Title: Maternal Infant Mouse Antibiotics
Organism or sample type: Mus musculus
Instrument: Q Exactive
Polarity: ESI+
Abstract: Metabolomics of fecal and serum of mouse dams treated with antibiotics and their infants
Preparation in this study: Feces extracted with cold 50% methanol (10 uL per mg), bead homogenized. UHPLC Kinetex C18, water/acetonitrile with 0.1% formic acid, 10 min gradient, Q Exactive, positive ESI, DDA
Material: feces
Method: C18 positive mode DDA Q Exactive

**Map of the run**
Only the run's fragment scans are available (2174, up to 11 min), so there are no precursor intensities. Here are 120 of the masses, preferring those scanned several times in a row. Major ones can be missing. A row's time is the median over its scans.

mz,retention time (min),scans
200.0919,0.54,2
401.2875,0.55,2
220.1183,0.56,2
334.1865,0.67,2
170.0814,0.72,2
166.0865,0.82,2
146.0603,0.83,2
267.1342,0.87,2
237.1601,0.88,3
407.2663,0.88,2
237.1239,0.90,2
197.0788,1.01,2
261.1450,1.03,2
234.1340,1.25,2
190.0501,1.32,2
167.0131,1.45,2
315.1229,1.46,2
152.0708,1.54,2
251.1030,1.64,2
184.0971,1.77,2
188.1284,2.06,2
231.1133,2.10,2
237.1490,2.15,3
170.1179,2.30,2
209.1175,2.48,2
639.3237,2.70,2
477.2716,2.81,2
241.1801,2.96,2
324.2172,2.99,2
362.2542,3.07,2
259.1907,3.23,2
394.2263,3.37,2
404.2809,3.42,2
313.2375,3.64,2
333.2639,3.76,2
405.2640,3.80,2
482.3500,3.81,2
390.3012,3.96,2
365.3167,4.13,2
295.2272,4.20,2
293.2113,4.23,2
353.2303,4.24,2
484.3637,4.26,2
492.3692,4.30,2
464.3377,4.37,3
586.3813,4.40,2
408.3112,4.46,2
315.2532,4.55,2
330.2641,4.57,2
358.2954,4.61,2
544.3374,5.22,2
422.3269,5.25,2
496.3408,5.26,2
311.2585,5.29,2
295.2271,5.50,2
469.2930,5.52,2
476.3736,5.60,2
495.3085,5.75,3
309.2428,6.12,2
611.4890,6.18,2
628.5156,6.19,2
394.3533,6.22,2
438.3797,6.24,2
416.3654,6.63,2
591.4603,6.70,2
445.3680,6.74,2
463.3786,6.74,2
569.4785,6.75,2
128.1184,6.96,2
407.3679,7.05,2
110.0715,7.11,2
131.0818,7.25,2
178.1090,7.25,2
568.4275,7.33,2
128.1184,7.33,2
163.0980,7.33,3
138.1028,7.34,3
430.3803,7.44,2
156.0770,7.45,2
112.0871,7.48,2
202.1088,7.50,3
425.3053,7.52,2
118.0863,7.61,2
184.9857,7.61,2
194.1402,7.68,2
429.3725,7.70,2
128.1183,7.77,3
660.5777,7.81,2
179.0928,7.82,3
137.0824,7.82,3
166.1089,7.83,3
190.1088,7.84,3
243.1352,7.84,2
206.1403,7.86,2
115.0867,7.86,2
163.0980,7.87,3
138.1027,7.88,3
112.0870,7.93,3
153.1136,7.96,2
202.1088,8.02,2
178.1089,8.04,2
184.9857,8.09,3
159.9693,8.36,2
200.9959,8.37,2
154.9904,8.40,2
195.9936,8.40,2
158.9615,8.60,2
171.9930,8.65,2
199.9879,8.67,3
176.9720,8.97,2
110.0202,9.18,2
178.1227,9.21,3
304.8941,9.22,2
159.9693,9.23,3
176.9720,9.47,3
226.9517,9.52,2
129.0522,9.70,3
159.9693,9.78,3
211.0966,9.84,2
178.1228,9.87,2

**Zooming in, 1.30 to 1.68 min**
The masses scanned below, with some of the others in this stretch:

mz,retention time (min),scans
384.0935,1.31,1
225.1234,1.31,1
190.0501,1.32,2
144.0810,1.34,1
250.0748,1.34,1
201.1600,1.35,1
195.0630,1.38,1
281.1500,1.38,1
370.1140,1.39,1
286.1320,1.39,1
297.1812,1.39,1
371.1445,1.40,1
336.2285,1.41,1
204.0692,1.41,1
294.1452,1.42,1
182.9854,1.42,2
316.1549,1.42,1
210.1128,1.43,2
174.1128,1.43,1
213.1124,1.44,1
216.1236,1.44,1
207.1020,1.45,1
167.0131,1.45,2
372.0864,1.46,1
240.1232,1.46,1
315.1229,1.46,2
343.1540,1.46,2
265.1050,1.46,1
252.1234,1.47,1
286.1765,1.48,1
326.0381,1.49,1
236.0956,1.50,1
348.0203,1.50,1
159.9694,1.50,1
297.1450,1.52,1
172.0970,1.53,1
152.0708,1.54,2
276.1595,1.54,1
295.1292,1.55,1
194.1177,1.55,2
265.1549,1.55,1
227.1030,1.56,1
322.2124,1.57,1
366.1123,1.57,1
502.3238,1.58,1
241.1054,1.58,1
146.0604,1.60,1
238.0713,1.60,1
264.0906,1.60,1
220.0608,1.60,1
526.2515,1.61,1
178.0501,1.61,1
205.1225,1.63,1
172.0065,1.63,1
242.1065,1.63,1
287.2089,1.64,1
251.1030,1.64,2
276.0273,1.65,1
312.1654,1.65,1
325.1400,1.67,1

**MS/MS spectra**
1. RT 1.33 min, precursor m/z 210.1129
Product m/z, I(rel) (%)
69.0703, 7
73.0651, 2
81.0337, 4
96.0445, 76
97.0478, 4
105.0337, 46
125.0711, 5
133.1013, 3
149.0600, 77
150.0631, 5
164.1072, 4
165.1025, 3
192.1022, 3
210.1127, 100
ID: The ion is C11H16NO3+. Estimated probability 0.96.
Peaks:
  210.1127 = C11H16NO3+ precursor
  192.1022 = C11H14NO2+ (loss of H2O)
  164.1072 = C10H14NO+ (loss of CH2O2)
  149.0600 = C9H9O2+ (loss of C2H7NO)
  105.0337 = C7H5O+
  96.0445 = C5H6NO+
  81.0337 = C5H5O+
  69.0703 = C5H9+
Possible structures for C11H15NO3 [M+H]+ (probability):
  N,N-bis(2-hydroxyethyl)benzamide, O=C(c1ccccc1)N(CCO)CCO, p=0.22
  other, p=0.78

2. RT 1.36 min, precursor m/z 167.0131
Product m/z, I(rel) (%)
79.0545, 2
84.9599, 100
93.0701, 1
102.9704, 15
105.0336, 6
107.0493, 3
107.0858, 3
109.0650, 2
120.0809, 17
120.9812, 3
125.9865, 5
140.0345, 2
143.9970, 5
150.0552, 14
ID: Probably not a sample metabolite as such: calcium adduct ion, CaC5H7N2O2+. Estimated probability 0.86.

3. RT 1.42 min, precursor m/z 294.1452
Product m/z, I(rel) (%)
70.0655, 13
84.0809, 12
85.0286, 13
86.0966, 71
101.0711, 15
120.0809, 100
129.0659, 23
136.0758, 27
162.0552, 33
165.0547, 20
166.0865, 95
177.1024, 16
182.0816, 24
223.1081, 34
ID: Tentatively Ala-Gly-Phe, CC(N)C(=O)NCC(=O)NC(Cc1ccccc1)C(=O)O or a related isomer (C14H19N3O4, [M+H]+). Estimated probability 0.51.
Peaks:
  223.1081 = C11H15N2O3+ (loss of C3H5NO)
  182.0816 = C9H12NO3+
  177.1024 = C10H13N2O+
  166.0865 = C9H12NO2+
  165.0547 = C9H9O3+
  162.0552 = C9H8NO2+
  136.0758 = C8H10NO+
  129.0659 = C5H9N2O2+
  120.0809 = C8H10N+
  101.0711 = C4H9N2O+
  86.0966 = C5H12N+
  85.0286 = C4H5O2+
  84.0809 = C5H10N+
  70.0655 = C4H8N+
Possible structures for C14H19N3O4 [M+H]+ (probability):
  Ala-Gly-Phe, CC(N)C(=O)NCC(=O)NC(Cc1ccccc1)C(=O)O, p=0.36
  other, p=0.64

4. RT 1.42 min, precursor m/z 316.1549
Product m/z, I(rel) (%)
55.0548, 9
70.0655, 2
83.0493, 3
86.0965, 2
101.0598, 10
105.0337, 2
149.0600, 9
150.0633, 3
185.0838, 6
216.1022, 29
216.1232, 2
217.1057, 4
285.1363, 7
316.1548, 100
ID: Ion formula probably C18H22NO4+. Estimated probability 0.66.
Peaks:
  316.1548 = C18H22NO4+ precursor
  285.1363 = C17H19NO3+•
  216.1232 = C10H18NO4+
  216.1022 = C13H14NO2+
  185.0838 = C12H11NO+•
  149.0600 = C9H9O2+
  105.0337 = C7H5O+
  101.0598 = C5H9O2+
  86.0965 = C5H12N+
  83.0493 = C5H7O+
  70.0655 = C4H8N+
  55.0548 = C4H7+

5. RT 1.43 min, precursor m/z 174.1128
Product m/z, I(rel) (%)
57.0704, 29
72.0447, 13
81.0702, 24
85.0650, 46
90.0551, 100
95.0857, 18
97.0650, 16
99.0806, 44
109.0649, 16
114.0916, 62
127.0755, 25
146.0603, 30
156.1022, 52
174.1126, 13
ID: Likely formula C8H15NO3 ([M+H]+, ion C8H16NO3+). Estimated probability 0.91.
Peaks:
  174.1126 = C8H16NO3+ precursor
  156.1022 = C8H14NO2+ (loss of H2O)
  127.0755 = C7H11O2+ (loss of CH5NO)
  114.0916 = C6H12NO+ (loss of C2H4O2)
  109.0649 = C7H9O+
  99.0806 = C6H11O+ (loss of C2H5NO2)
  97.0650 = C6H9O+ (loss of C2H7NO2)
  95.0857 = C7H11+ (loss of CH5NO3)
  90.0551 = C3H8NO2+ (loss of C5H8O)
  85.0650 = C5H9O+ (loss of C3H7NO2)
  81.0702 = C6H9+ (loss of C2H7NO3)
  72.0447 = C3H6NO+
  57.0704 = C4H9+
Possible structures for C8H15NO3 [M+H]+ (probability):
  2-(pentanoylamino)propanoic acid, CCCCC(=O)NC(C)C(=O)O (in silico), p=0.10
  isovalerylalanine, CC(C)CC(=O)NC(C)C(=O)O, p=0.03
  other, p=0.87

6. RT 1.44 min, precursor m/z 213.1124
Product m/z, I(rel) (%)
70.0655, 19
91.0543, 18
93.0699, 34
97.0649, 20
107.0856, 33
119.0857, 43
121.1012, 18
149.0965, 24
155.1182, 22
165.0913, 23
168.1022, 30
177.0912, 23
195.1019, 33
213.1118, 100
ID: Mass differences fit H2O to 195.1019, 2 H2O to 177.0912, CH2O2 + H2O to 149.0965. Fragments with one fitting formula: 168.1022 C9H14NO2+, 165.0913 C10H13O2+, 155.1182 C8H15N2O+, 149.0965 C10H13O+, 119.0857 C9H11+, 107.0856 C8H11+, 97.0649 C6H9O+, 93.0699 C7H9+, 91.0543 C7H7+, 70.0655 C4H8N+. Possible markers: 91.0543 (benzyl or tropylium), 70.0655 (proline immonium).

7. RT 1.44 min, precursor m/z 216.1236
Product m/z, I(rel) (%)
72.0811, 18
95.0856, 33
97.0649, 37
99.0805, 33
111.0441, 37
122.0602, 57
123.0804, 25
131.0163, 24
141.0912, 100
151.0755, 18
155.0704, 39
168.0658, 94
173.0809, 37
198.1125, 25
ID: Likely formula C10H17NO4 ([M+H]+, ion C10H18NO4+). Estimated probability 0.95. Class: Carboxylic acids and derivatives.
Peaks:
  198.1125 = C10H16NO3+ (loss of H2O)
  173.0809 = C8H13O4+ (loss of C2H5N)
  168.0658 = C8H10NO3+
  155.0704 = C8H11O3+ (loss of C2H7NO)
  151.0755 = C9H11O2+
  141.0912 = C8H13O2+ (loss of C2H5NO2)
  123.0804 = C8H11O+ (loss of C2H7NO3)
  122.0602 = C7H8NO+
  111.0441 = C6H7O2+
  99.0805 = C6H11O+
  97.0649 = C6H9O+
  95.0856 = C7H11+
  72.0811 = C4H10N+

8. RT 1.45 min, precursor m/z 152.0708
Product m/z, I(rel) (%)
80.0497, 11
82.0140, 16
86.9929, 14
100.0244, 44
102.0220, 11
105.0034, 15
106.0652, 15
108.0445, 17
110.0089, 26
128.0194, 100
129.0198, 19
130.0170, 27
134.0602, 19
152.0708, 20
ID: The ion is C8H10NO2+. Some main peaks are unassigned, so the spectrum may be mixed.

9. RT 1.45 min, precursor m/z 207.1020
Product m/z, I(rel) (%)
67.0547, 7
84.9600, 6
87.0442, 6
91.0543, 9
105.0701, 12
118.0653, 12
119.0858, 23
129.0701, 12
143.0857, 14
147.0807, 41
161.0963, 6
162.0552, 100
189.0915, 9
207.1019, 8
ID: The ion is C12H15O3+. Some main peaks are unassigned, so the spectrum may be mixed.

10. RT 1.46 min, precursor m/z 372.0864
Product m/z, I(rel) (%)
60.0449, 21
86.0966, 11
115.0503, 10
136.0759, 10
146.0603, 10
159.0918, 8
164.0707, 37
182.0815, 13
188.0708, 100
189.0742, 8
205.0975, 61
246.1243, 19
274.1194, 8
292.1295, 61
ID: Likely formula C14H17N3O7S ([M+H]+, ion C14H18N3O7S+). Estimated probability 0.94. Class: Carboxylic acids and derivatives.
Peaks:
  292.1295 = C14H18N3O4+ (loss of SO3)
  274.1194 = C14H16N3O3+ (loss of H2O4S)
  246.1243 = C13H16N3O2+
  205.0975 = C11H13N2O2+
  188.0708 = C11H10NO2+
  182.0815 = C9H12NO3+
  164.0707 = C9H10NO2+
  159.0918 = C10H11N2+
  146.0603 = C9H8NO+
  136.0759 = C8H10NO+
  115.0503 = C4H7N2O2+
  86.0966 = C5H12N+
  60.0449 = C2H6NO+
Possible structures for C14H17N3O7S [M+H]+ (probability):
  NC(COS(=O)(=O)O)C(=O)NC(Cc1c[nH]c2ccccc12)C(=O)O (in silico), p=0.21
  other, p=0.79

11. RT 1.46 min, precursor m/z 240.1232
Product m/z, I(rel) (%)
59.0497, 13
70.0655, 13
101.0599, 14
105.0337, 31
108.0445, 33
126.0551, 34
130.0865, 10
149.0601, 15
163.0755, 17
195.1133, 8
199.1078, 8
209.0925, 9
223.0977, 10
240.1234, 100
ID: Ion formula probably C12H18NO4+. Estimated probability 0.74.
Peaks:
  240.1234 = C12H18NO4+ precursor
  223.0977 = C12H15O4+ (loss of NH3)
  163.0755 = C10H11O2+ (loss of C2H7NO2)
  149.0601 = C9H9O2+ (loss of C3H9NO2)
  130.0865 = C6H12NO2+
  126.0551 = C6H8NO2+
  108.0445 = C6H6NO+
  105.0337 = C7H5O+
  101.0599 = C5H9O2+
  70.0655 = C4H8N+
  59.0497 = C3H7O+

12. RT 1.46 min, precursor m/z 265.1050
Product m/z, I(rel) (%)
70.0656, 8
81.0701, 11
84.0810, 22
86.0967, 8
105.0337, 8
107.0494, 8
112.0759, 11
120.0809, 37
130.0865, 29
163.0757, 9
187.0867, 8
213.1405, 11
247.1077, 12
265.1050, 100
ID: Fragments with one fitting formula: 130.0865 C6H12NO2+, 120.0809 C8H10N+, 112.0759 C6H10NO+, 107.0494 C7H7O+, 86.0967 C5H12N+, 84.0810 C5H10N+, 81.0701 C6H9+, 70.0656 C4H8N+. Possible markers: 120.0809 (phenylalanine immonium), 86.0967 (leucine or isoleucine immonium), 84.0810 (lysine or pipecolate immonium).

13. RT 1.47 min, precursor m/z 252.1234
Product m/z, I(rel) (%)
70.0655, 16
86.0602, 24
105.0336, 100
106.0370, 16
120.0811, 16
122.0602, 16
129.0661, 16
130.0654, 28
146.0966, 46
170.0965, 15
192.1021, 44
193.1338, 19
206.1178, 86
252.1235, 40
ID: Likely formula C13H17NO4 ([M+H]+, ion C13H18NO4+). Estimated probability 0.98.
Peaks:
  252.1235 = C13H18NO4+ precursor
  206.1178 = C12H16NO2+ (loss of CH2O2)
  192.1021 = C11H14NO2+ (loss of C2H4O2)
  170.0965 = C12H12N+
  146.0966 = C10H12N+
  130.0654 = C9H8N+
  122.0602 = C7H8NO+
  120.0811 = C8H10N+
  105.0336 = C7H5O+
  86.0602 = C4H8NO+
  70.0655 = C4H8N+

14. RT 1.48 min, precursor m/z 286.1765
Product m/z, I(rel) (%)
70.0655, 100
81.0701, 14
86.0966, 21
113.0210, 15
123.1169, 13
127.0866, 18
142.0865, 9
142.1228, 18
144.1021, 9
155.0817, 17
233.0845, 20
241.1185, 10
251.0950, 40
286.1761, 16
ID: Likely formula C13H23N3O4 ([M+H]+, ion C13H24N3O4+). Estimated probability 0.83.
Peaks:
  286.1761 = C13H24N3O4+ precursor
  241.1185 = C11H17N2O4+ (loss of C2H7N)
  155.0817 = C7H11N2O2+
  144.1021 = C7H14NO2+
  142.1228 = C8H16NO+
  142.0865 = C7H12NO2+
  127.0866 = C6H11N2O+
  123.1169 = C9H15+
  86.0966 = C5H12N+
  81.0701 = C6H9+
  70.0655 = C4H8N+
Possible structures for C13H23N3O4 [M+H]+ (probability):
  Pro-Gly-Ile, CCC(C)C(NC(=O)CNC(=O)C1CCCN1)C(=O)O, p=0.39
  Leu-Pro-Gly, CC(C)CC(N)C(=O)N1CCCC1C(=O)NCC(=O)O, p=0.05
  Gly-Pro-Leu, CC(C)CC(NC(=O)C1CCCN1C(=O)CN)C(=O)O, p=0.03
  other, p=0.53

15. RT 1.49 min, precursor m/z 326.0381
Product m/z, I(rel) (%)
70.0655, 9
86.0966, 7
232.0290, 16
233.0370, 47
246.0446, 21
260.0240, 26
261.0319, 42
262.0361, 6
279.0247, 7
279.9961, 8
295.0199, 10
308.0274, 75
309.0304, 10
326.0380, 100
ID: [M+H]+ of C11H11N5O3S2, probably Urothion, CSc1c(C(O)CO)sc2nc3nc(N)[nH]c(=O)c3nc12. Estimated probability 0.77. Class: Pteridines and derivatives.
Peaks:
  326.0380 = C11H12N5O3S2+ precursor
  308.0274 = C11H10N5O2S2+ (loss of H2O)
  295.0199 = C10H9N5O2S2+•
  279.9961 = C9H6N5O2S2+ (loss of C2H6O)
  261.0319 = C10H7N5O2S+•
  260.0240 = C10H6N5O2S+
  246.0446 = C10H8N5OS+ (loss of CH4O2S)
  233.0370 = C9H7N5OS+•
  232.0290 = C9H6N5OS+ (loss of C2H6O2S)
  70.0655 = C4H8N+
Possible structures for C11H11N5O3S2 [M+H]+ (probability):
  Urothion, CSc1c(C(O)CO)sc2nc3nc(N)[nH]c(=O)c3nc12, p=0.77
  other, p=0.23

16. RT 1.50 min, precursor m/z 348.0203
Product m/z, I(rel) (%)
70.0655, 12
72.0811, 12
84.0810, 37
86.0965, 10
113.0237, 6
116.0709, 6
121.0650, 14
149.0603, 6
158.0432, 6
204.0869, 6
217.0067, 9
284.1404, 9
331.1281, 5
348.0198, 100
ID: Elutes with scan 15, and together they fit one molecule, C11H11N5O3S2, as [M+H]+ there and [M+Na]+ here. The ion is then C11H11N5NaO3S2+.

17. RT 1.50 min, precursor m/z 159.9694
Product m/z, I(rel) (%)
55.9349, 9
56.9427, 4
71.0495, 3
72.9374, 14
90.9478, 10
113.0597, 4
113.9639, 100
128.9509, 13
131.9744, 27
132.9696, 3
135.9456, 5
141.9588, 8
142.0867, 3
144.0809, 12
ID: Reads as inorganic or metal-containing ion. Estimated probability 0.80.

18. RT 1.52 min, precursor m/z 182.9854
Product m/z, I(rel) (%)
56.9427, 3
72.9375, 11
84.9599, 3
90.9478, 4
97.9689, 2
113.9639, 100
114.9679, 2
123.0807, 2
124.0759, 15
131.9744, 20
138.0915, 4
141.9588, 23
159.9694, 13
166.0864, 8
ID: Reads as inorganic or metal-containing ion. Estimated probability 0.80.

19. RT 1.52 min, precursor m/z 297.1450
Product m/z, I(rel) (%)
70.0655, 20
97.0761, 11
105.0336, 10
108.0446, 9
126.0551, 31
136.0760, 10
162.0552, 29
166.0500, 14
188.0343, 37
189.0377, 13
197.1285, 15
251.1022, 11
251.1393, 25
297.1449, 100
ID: Likely formula C14H20N2O5 ([M+H]+, ion C14H21N2O5+). A better scan would help confirm this. Estimated probability 0.77.
Peaks:
  297.1449 = C14H21N2O5+ precursor
  251.1393 = C13H19N2O3+ (loss of CH2O2)
  251.1022 = C12H15N2O4+ (loss of C2H6O)
  197.1285 = C10H17N2O2+
  166.0500 = C8H8NO3+
  162.0552 = C9H8NO2+
  136.0760 = C8H10NO+
  126.0551 = C6H8NO2+
  108.0446 = C6H6NO+
  105.0336 = C7H5O+
  97.0761 = C5H9N2+
  70.0655 = C4H8N+

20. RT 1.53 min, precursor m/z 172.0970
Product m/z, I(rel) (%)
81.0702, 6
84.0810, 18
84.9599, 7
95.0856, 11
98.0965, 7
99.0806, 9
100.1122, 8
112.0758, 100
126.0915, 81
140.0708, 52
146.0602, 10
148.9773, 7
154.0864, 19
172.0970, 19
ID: Likely formula C8H13NO3 ([M+H]+, ion C8H14NO3+). Estimated probability 0.92.
Peaks:
  172.0970 = C8H14NO3+ precursor
  154.0864 = C8H12NO2+ (loss of H2O)
  140.0708 = C7H10NO2+ (loss of CH4O)
  126.0915 = C7H12NO+ (loss of CH2O2)
  112.0758 = C6H10NO+ (loss of C2H4O2)
  100.1122 = C6H14N+ (loss of C2O3)
  99.0806 = C6H11O+ (loss of C2H3NO2)
  98.0965 = C6H12N+ (loss of C2H2O3)
  95.0856 = C7H11+ (loss of CH3NO3)
  84.0810 = C5H10N+ (loss of C3H4O3)
  81.0702 = C6H9+ (loss of C2H5NO3)

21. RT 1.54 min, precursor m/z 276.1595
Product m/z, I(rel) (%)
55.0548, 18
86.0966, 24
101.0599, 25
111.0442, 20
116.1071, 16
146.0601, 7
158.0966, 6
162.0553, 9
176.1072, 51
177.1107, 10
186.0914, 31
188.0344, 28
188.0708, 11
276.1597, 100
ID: The ion is C16H22NO3+. Estimated probability 0.97.
Peaks:
  276.1597 = C16H22NO3+ precursor
  188.0708 = C11H10NO2+ (loss of C5H12O)
  186.0914 = C12H12NO+ (loss of C4H10O2)
  176.1072 = C11H14NO+
  162.0553 = C9H8NO2+
  158.0966 = C11H12N+
  146.0601 = C9H8NO+
  116.1071 = C6H14NO+
  111.0442 = C6H7O2+
  101.0599 = C5H9O2+
  86.0966 = C5H12N+
  55.0548 = C4H7+

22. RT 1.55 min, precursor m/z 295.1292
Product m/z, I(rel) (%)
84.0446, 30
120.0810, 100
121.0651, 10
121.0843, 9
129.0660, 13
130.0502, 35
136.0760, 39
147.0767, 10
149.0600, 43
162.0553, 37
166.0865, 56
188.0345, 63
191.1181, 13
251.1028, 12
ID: [M+H]+ of C14H18N2O5, probably Glutamylphenylalanine, NC(CCC(=O)NC(Cc1ccccc1)C(=O)O)C(=O)O. Estimated probability 0.80.
Peaks:
  251.1028 = C12H15N2O4+ (loss of C2H4O)
  191.1181 = C11H15N2O+
  166.0865 = C9H12NO2+
  162.0553 = C9H8NO2+
  149.0600 = C9H9O2+
  147.0767 = C5H11N2O3+
  136.0760 = C8H10NO+
  130.0502 = C5H8NO3+
  129.0660 = C5H9N2O2+
  121.0651 = C8H9O+
  120.0810 = C8H10N+ phenylalanine immonium
  84.0446 = C4H6NO+
Possible structures for C14H18N2O5 [M+H]+ (probability):
  Glutamylphenylalanine, NC(CCC(=O)NC(Cc1ccccc1)C(=O)O)C(=O)O, p=0.80
  other, p=0.20

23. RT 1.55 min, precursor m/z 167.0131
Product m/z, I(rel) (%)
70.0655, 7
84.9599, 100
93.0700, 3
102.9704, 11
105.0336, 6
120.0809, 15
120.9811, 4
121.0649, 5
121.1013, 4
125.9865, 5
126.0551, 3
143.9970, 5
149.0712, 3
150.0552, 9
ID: Probably not a sample metabolite as such: calcium adduct ion, CaC5H7N2O2+. Estimated probability 0.86.

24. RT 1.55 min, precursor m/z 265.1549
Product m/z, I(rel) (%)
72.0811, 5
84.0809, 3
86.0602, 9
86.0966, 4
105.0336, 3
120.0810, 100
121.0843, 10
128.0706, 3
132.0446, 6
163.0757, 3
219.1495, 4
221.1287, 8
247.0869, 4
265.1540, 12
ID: C14H20N2O3, [M+H]+: Phenylalanylvaline or an isomer (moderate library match). CC(C)C(NC(=O)C(N)Cc1ccccc1)C(=O)O. Class: Carboxylic acids and derivatives.
Peaks:
  265.1540 = C14H21N2O3+ precursor
  219.1495 = C13H19N2O+ (loss of CH2O2)
  120.0810 = C8H10N+
  86.0966 = C5H12N+
  84.0809 = C5H10N+
  72.0811 = C4H10N+

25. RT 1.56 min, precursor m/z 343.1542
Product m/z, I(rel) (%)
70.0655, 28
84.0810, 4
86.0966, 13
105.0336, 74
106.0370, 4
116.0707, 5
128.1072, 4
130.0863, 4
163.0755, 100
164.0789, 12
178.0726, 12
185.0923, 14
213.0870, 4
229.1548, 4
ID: Fragments with one fitting formula: 116.0707 C5H10NO2+, 86.0966 C5H12N+, 70.0655 C4H8N+. Possible markers: 70.0655 (proline immonium).

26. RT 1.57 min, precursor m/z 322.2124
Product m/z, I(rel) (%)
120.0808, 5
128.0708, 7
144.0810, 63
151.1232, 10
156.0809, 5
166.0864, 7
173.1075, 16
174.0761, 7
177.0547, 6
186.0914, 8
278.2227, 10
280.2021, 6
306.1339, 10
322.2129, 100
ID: Ion formula probably C17H28N3O3+. Estimated probability 0.66.
Peaks:
  322.2129 = C17H28N3O3+ precursor
  280.2021 = C15H26N3O2+ (loss of C2H2O)
  278.2227 = C16H28N3O+ (loss of CO2)
  177.0547 = C10H9O3+
  173.1075 = C11H13N2+
  166.0864 = C9H12NO2+
  156.0809 = C11H10N+
  151.1232 = C9H15N2+
  144.0810 = C10H10N+
  128.0708 = C6H10NO2+
  120.0808 = C8H10N+

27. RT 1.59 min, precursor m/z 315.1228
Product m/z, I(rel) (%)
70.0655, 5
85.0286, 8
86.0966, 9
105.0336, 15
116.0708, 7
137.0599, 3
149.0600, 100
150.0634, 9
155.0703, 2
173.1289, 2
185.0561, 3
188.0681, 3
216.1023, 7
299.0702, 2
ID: [M+H]+ of C18H18O5, probably Diethylene glycol dibenzoate, O=C(OCCOCCOC(=O)c1ccccc1)c1ccccc1. Estimated probability 0.81.
Peaks:
  149.0600 = C9H9O2+
  105.0336 = C7H5O+ benzoyl
  85.0286 = C4H5O2+
Possible structures for C18H18O5 [M+H]+ (probability):
  Diethylene glycol dibenzoate, O=C(OCCOCCOC(=O)c1ccccc1)c1ccccc1, p=0.81
  other, p=0.19

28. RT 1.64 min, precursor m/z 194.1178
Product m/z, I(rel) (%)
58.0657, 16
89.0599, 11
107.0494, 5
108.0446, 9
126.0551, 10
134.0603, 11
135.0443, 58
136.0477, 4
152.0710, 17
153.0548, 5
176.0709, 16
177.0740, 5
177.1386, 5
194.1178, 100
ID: Likely formula C11H15NO2 ([M+H]+, ion C11H16NO2+). Estimated probability 0.88.
Peaks:
  194.1178 = C11H16NO2+ precursor
  152.0710 = C8H10NO2+ (loss of C3H6)
  135.0443 = C8H7O2+ (loss of C3H9N)
  134.0603 = C8H8NO+ (loss of C3H8O)
  126.0551 = C6H8NO2+ (loss of C5H8)
  108.0446 = C6H6NO+ (loss of C5H10O)
  107.0494 = C7H7O+ (loss of C4H9NO)
  58.0657 = C3H8N+

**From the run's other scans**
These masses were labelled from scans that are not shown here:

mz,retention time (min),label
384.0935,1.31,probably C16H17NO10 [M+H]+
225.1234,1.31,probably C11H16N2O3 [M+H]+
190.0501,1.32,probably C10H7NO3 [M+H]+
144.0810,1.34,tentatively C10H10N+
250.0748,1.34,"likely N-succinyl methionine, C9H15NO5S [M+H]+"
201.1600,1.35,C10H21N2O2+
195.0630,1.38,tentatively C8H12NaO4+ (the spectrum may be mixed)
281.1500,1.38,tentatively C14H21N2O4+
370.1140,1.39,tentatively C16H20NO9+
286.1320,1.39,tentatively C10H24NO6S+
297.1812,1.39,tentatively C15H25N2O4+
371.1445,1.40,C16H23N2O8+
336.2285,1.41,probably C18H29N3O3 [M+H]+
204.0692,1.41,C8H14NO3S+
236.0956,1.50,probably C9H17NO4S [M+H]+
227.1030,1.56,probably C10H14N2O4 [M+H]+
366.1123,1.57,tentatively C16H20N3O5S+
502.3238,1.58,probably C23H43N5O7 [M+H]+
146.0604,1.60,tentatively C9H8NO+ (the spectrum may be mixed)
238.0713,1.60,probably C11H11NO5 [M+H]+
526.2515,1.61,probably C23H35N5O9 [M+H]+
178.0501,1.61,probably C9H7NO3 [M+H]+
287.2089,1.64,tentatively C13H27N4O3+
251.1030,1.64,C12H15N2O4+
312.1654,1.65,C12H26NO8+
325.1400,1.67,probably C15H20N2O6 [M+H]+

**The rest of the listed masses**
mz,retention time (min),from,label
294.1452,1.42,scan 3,"tentatively Ala-Gly-Phe or an isomer, C14H19N3O4 [M+H]+"
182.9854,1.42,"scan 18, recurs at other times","probably an inorganic or metal-containing ion (perhaps background, or a peak's tail)"
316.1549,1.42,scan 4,tentatively C18H22NO4+
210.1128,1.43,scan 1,C11H16NO3+
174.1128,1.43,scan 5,probably C8H15NO3 [M+H]+
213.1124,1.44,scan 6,unlabelled
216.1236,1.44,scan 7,probably C10H17NO4 [M+H]+
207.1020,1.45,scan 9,probably C12H15O3+ (the spectrum may be mixed)
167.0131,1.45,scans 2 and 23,probably a calcium adduct ion
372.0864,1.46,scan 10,probably C14H17N3O7S [M+H]+
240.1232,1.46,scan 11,tentatively C12H18NO4+
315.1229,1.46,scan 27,"likely Diethylene glycol dibenzoate, C18H18O5 [M+H]+, usually a lab contaminant"
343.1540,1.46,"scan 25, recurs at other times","unlabelled (perhaps background, or a peak's tail)"
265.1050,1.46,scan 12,unlabelled
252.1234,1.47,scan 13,probably C13H17NO4 [M+H]+
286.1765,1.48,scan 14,probably C13H23N3O4 [M+H]+
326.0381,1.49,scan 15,"likely Urothion, C11H11N5O3S2 [M+H]+"
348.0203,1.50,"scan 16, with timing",probably [M+Na]+ of the molecule that gives 326.0381 (likely Urothion)
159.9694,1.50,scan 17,probably an inorganic or metal-containing ion
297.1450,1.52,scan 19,probably C14H20N2O5 [M+H]+
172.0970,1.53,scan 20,probably C8H13NO3 [M+H]+
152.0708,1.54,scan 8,probably C8H10NO2+ (the spectrum may be mixed)
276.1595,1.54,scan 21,C16H22NO3+
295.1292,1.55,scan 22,"likely Glutamylphenylalanine, C14H18N2O5 [M+H]+"
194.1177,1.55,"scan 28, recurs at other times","probably C11H15NO2 [M+H]+ (perhaps background, or a peak's tail)"
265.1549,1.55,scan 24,"tentatively Phenylalanylvaline or an isomer, C14H20N2O3 [M+H]+"
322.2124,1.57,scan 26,tentatively C17H28N3O3+
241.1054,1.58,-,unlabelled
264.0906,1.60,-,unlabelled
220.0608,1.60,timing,probably [M+H-H2O]+ of the molecule that gives 238.0713 (C11H11NO5)
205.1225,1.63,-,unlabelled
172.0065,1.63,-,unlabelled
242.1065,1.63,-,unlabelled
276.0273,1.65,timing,probably [M+K]+ of the molecule that gives 238.0713 (C11H11NO5)

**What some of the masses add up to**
- At 1.49 min, 2 masses probably come from one molecule, likely Urothion (C11H11N5O3S2): 326.0381 [M+H]+ and 348.0203 [M+Na]+.
- At 1.60 min, 3 masses probably come from one molecule, C11H11NO5: 238.0713 [M+H]+, 276.0273 [M+K]+ and 220.0608 [M+H-H2O]+.